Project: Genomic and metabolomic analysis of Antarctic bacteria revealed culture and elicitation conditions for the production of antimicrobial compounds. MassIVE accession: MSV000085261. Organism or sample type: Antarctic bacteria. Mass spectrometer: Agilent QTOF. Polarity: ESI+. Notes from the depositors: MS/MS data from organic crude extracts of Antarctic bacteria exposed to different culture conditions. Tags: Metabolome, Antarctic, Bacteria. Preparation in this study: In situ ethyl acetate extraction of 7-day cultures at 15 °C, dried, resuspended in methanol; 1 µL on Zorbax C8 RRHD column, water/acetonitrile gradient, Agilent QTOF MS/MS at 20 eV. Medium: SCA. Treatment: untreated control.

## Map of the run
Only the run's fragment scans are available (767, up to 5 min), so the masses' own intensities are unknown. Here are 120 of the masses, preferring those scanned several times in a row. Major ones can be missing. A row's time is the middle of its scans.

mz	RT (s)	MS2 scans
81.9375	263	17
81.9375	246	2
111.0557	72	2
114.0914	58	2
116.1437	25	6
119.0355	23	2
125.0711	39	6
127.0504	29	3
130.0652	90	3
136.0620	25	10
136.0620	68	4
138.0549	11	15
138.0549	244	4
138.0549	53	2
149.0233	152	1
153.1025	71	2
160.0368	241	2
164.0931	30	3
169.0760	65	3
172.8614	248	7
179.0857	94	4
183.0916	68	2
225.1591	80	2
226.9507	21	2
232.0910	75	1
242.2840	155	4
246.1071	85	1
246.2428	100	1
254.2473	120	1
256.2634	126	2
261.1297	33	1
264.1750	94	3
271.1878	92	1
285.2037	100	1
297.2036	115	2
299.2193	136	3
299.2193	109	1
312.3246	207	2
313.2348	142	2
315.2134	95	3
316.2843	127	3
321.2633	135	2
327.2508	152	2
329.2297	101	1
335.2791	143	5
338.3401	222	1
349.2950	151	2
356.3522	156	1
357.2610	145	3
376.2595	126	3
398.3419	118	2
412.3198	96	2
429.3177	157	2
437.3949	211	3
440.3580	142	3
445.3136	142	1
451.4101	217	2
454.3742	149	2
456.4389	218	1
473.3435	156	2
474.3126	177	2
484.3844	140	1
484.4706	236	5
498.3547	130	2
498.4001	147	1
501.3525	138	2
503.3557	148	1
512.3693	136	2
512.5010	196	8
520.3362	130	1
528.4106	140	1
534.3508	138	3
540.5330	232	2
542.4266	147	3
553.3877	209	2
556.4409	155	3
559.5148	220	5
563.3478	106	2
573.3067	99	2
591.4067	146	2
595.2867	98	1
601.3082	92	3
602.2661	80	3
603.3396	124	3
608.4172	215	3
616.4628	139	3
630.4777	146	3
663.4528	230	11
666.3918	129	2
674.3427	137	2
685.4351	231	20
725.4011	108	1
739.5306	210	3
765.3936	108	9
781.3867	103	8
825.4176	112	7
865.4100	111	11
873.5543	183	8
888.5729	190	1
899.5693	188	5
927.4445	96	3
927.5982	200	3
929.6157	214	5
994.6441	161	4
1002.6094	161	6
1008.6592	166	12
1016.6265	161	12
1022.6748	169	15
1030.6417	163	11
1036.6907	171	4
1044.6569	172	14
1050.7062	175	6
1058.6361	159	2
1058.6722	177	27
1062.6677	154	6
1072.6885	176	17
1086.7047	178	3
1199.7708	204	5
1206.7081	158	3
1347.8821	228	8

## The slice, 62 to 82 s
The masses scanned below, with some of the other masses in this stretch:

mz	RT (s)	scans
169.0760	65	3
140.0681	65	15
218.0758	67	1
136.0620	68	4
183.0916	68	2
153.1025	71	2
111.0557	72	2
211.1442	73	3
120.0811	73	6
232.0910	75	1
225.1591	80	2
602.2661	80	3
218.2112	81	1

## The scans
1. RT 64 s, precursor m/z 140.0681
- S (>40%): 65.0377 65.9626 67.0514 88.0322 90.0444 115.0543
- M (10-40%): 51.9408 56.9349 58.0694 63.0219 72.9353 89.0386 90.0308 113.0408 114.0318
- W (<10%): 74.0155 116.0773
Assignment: Best ion formula, uncertain: C5H11NNaO2+. A better scan would help confirm this. Some main peaks are unassigned, so the spectrum may be mixed.

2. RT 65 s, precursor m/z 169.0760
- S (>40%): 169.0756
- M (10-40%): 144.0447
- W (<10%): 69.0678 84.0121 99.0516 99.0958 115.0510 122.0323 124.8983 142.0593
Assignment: Composition C11H9N2+; not identified further. A better scan would help confirm this.

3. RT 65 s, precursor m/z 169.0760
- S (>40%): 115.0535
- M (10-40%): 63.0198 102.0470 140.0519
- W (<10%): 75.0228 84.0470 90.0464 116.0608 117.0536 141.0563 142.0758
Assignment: [M+H]+ of C11H8N2; best candidate, uncertain: Norharman, c1ccc2c(c1)[nH]c1cnccc12. Class: Indoles and derivatives.
Peaks: 115.0535 C9H7+ (C2H2N2 lost)
Structure candidates for C11H8N2 [M+H]+, most likely first: 56% Norharman, c1ccc2c(c1)[nH]c1cnccc12; 5% 5-Carboline, c1ccc2c(c1)[nH]c1ccncc12; 39% none of these

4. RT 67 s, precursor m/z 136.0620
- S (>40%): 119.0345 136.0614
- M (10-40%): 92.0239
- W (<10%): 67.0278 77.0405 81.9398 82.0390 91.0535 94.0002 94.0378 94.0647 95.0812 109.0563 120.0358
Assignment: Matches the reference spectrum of Adenine. Formula C5H5N5, ion [M+H]+, structure Nc1nc[nH]c2ncnc1-2.
Peaks: 136.0614 C5H6N5+ (precursor); 119.0345 C5H3N4+ (NH3 lost); 92.0239 C4H2N3+ (CH4N2 lost); 82.0390 C3H4N3+ (C2H2N2 lost); 67.0278 C3H3N2+ (C2H3N3 lost)

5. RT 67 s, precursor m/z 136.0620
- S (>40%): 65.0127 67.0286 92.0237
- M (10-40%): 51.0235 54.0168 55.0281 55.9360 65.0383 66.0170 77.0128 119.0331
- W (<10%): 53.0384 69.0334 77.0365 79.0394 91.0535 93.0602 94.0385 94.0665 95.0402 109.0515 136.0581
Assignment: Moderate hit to Adenine, Nc1nc[nH]c2ncnc1-2; C5H5N5 as [M+H]+. The formula is firmer than the structure.
Peaks: 109.0515 C4H5N4+ (HCN lost); 94.0385 C4H4N3+ (CH2N2 lost); 92.0237 C4H2N3+ (CH4N2 lost); 77.0128 C4HN2+ (CH5N3 lost); 67.0286 C3H3N2+ (C2H3N3 lost); 65.0127 C3HN2+ (C2H5N3 lost); 55.0281 C2H3N2+ (C3H3N3 lost)

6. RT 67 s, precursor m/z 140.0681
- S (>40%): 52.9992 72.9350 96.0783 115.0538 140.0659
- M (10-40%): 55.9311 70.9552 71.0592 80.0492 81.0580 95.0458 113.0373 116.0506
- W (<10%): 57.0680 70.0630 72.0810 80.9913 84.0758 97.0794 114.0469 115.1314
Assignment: Neutral losses: CO2 to 96.0783, CH3NO to 95.0458. Fragments with one fitting formula: 72.0810 C4H10N+, 71.0592 C3H7N2+. No confident formula. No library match.

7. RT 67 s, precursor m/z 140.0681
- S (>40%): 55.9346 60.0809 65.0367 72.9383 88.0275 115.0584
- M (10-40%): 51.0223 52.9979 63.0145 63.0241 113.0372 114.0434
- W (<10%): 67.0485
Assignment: Best ion formula, uncertain: C5H11NNaO2+. A better scan would help confirm this. Some main peaks are unassigned, so the spectrum may be mixed.

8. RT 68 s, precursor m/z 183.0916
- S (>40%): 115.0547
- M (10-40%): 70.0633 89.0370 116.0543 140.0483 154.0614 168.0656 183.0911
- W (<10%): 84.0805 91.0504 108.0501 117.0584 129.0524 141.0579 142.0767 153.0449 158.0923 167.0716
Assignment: Likely Harman, Cc1nccc2c1[nH]c1ccccc12 (C12H10N2, [M+H]+).
Peaks: 183.0911 C12H11N2+ (precursor); 140.0483 C10H6N+ (C2H5N lost); 115.0547 C9H7+ (C3H4N2 lost); 89.0370 C7H5+ (C5H6N2 lost)
Structure candidates for C12H10N2 [M+H]+, most likely first: 78% Harman, Cc1nccc2c1[nH]c1ccccc12; 22% none of these

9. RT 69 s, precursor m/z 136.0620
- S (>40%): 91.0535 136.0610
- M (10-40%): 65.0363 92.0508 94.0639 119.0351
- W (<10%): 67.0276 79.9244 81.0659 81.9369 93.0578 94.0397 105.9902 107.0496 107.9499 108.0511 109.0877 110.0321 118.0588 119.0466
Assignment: Composition C5H6N5+; not identified further. A better scan would help confirm this. Some main peaks are unassigned, so the spectrum may be mixed.

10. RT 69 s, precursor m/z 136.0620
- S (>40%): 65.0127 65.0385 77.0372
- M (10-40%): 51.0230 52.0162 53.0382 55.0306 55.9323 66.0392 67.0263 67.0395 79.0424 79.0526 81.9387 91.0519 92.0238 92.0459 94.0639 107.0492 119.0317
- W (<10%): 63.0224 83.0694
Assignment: Composition C5H6N5+; not identified further. A better scan would help confirm this.

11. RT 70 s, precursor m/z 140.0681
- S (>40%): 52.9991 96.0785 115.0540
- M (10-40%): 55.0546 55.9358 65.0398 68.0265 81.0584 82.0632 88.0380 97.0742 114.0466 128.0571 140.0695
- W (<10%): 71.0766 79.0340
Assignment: C5H11NNaO2+; most likely C5H11NO2 as [M+Na]+. No structure assigned. A better scan would help confirm this.
Peaks: 96.0785 C4H11NNa+ (CO2 lost); 88.0380 C3H6NO2+ (C2H5Na lost); 82.0632 C3H9NNa+ (C2H2O2 lost); 65.0398 C5H5+; 55.0546 C4H7+ (CH4NNaO2 lost); 52.9991 CH2NaO+ (C4H9NO lost)

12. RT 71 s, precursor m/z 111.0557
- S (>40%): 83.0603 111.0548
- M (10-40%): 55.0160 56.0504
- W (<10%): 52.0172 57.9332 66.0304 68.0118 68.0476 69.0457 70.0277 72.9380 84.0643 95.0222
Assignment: C5H7N2O+; most likely C5H6N2O as [M+H]+. No structure assigned.
Peaks: 111.0548 C5H7N2O+ (precursor); 95.0222 C4H3N2O+ (CH4 lost); 83.0603 C4H7N2+ (CO lost); 70.0277 C3H4NO+ (C2H3N lost); 69.0457 C3H5N2+ (C2H2O lost); 68.0476 C4H6N+ (HNCO lost); 56.0504 C3H6N+ (C2HNO lost); 52.0172 C3H2N+ (C2H5NO lost)

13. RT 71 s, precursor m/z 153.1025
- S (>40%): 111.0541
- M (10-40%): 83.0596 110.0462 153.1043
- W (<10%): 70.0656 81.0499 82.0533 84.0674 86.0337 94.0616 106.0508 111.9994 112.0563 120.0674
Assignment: C8H13N2O+; most likely C8H12N2O as [M+H]+. No structure assigned.
Peaks: 111.0541 C5H7N2O+ (C3H6 lost); 83.0596 C4H7N2+ (C4H6O lost); 70.0656 C4H8N+ (C4H5NO lost)
Structure candidates for C8H12N2O [M+H]+, most likely first: 13% 3-(2-methylpropyl)-1H-pyrazin-2-one, CC(C)Cc1ncc[nH]c1=O; 87% none of these

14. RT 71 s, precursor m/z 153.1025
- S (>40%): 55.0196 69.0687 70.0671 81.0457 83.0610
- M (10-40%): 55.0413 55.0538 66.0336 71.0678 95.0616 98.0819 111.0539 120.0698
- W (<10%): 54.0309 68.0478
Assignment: C8H13N2O+; most likely C8H12N2O as [M+H]+. No structure assigned. A better scan would help confirm this.
Peaks: 111.0539 C5H7N2O+ (C3H6 lost); 95.0616 C5H7N2+ (C3H6O lost); 83.0610 C4H7N2+ (C4H6O lost); 81.0457 C4H5N2+ (C4H8O lost); 69.0687 C5H9+ (C3H4N2O lost); 66.0336 C4H4N+ (C4H9NO lost); 55.0538 C4H7+ (C4H6N2O lost)
Structure candidates for C8H12N2O [M+H]+, most likely first: 12% 3-(2-methylpropyl)-1H-pyrazin-2-one, CC(C)Cc1ncc[nH]c1=O; 88% none of these

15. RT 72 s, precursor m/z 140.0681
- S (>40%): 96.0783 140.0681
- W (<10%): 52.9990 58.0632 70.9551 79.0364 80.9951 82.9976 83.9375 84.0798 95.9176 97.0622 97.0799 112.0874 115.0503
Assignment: C5H11NNaO2+; most likely C5H11NO2 as [M+Na]+. No structure assigned.
Peaks: 140.0681 C5H11NNaO2+ (precursor); 96.0783 C4H11NNa+ (CO2 lost); 80.9951 C2H2NaO2+ (C3H9N lost); 52.9990 CH2NaO+ (C4H9NO lost)

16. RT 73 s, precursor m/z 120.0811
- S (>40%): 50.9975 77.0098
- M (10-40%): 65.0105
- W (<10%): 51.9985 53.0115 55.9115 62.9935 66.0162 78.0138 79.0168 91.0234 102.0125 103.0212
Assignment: Best ion formula, uncertain: C8H10N+. A better scan would help confirm this. Some main peaks are unassigned, so the spectrum may be mixed.

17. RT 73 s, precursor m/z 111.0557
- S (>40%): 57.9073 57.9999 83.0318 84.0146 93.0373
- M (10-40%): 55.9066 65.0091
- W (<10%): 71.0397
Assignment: Composition C5H7N2O+; not identified further. A better scan would help confirm this.

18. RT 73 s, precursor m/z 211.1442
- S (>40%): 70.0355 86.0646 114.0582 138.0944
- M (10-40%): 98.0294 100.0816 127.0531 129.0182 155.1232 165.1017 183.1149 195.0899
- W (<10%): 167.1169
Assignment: Best ion formula, uncertain: C11H19N2O2+.

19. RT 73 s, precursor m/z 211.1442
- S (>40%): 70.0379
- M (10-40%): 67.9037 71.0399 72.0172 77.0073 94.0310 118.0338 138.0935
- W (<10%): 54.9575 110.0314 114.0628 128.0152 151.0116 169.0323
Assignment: Best ion formula, uncertain: C11H19N2O2+. A better scan would help confirm this. Some main peaks are unassigned, so the spectrum may be mixed.

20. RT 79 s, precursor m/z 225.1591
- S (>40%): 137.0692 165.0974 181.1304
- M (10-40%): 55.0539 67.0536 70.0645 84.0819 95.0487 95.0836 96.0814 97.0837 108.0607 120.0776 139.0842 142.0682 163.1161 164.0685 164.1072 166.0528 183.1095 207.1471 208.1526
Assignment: Fragments with one fitting formula: 96.0814 C6H10N+, 84.0819 C5H10N+, 70.0645 C4H8N+, 55.0539 C4H7+. No confident formula. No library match.

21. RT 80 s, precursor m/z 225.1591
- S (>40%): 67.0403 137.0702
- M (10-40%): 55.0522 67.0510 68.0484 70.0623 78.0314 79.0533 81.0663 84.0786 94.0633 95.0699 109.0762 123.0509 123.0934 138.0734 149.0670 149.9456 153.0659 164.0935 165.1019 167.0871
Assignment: Best ion formula, uncertain: C12H21N2O2+.
Peaks: 165.1019 C9H13N2O+ (C3H8O lost); 153.0659 C7H9N2O2+ (C5H12 lost); 137.0702 C7H9N2O+ (C5H12O lost); 109.0762 C6H9N2+ (C6H12O2 lost); 94.0633 C6H8N+ (C6H13NO2 lost); 79.0533 C6H7+ (C6H14N2O2 lost); 68.0484 C4H6N+ (C8H15NO2 lost)

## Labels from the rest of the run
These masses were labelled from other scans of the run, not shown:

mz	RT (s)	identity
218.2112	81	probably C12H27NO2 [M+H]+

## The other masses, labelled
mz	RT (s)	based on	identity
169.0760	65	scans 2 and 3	tentatively Norharman, C11H8N2 [M+H]+
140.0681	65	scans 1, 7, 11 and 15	probably C5H11NO2 [M+Na]+
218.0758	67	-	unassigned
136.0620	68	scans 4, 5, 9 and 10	putatively Adenine, C5H5N5 [M+H]+
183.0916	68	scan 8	likely Harman, C12H10N2 [M+H]+
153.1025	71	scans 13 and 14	probably C8H12N2O [M+H]+
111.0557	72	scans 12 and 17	probably C5H6N2O [M+H]+
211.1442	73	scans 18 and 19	tentatively C11H19N2O2+
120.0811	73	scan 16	tentatively C8H10N+ (the spectrum may be mixed)
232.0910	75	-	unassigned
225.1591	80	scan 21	tentatively C12H21N2O2+
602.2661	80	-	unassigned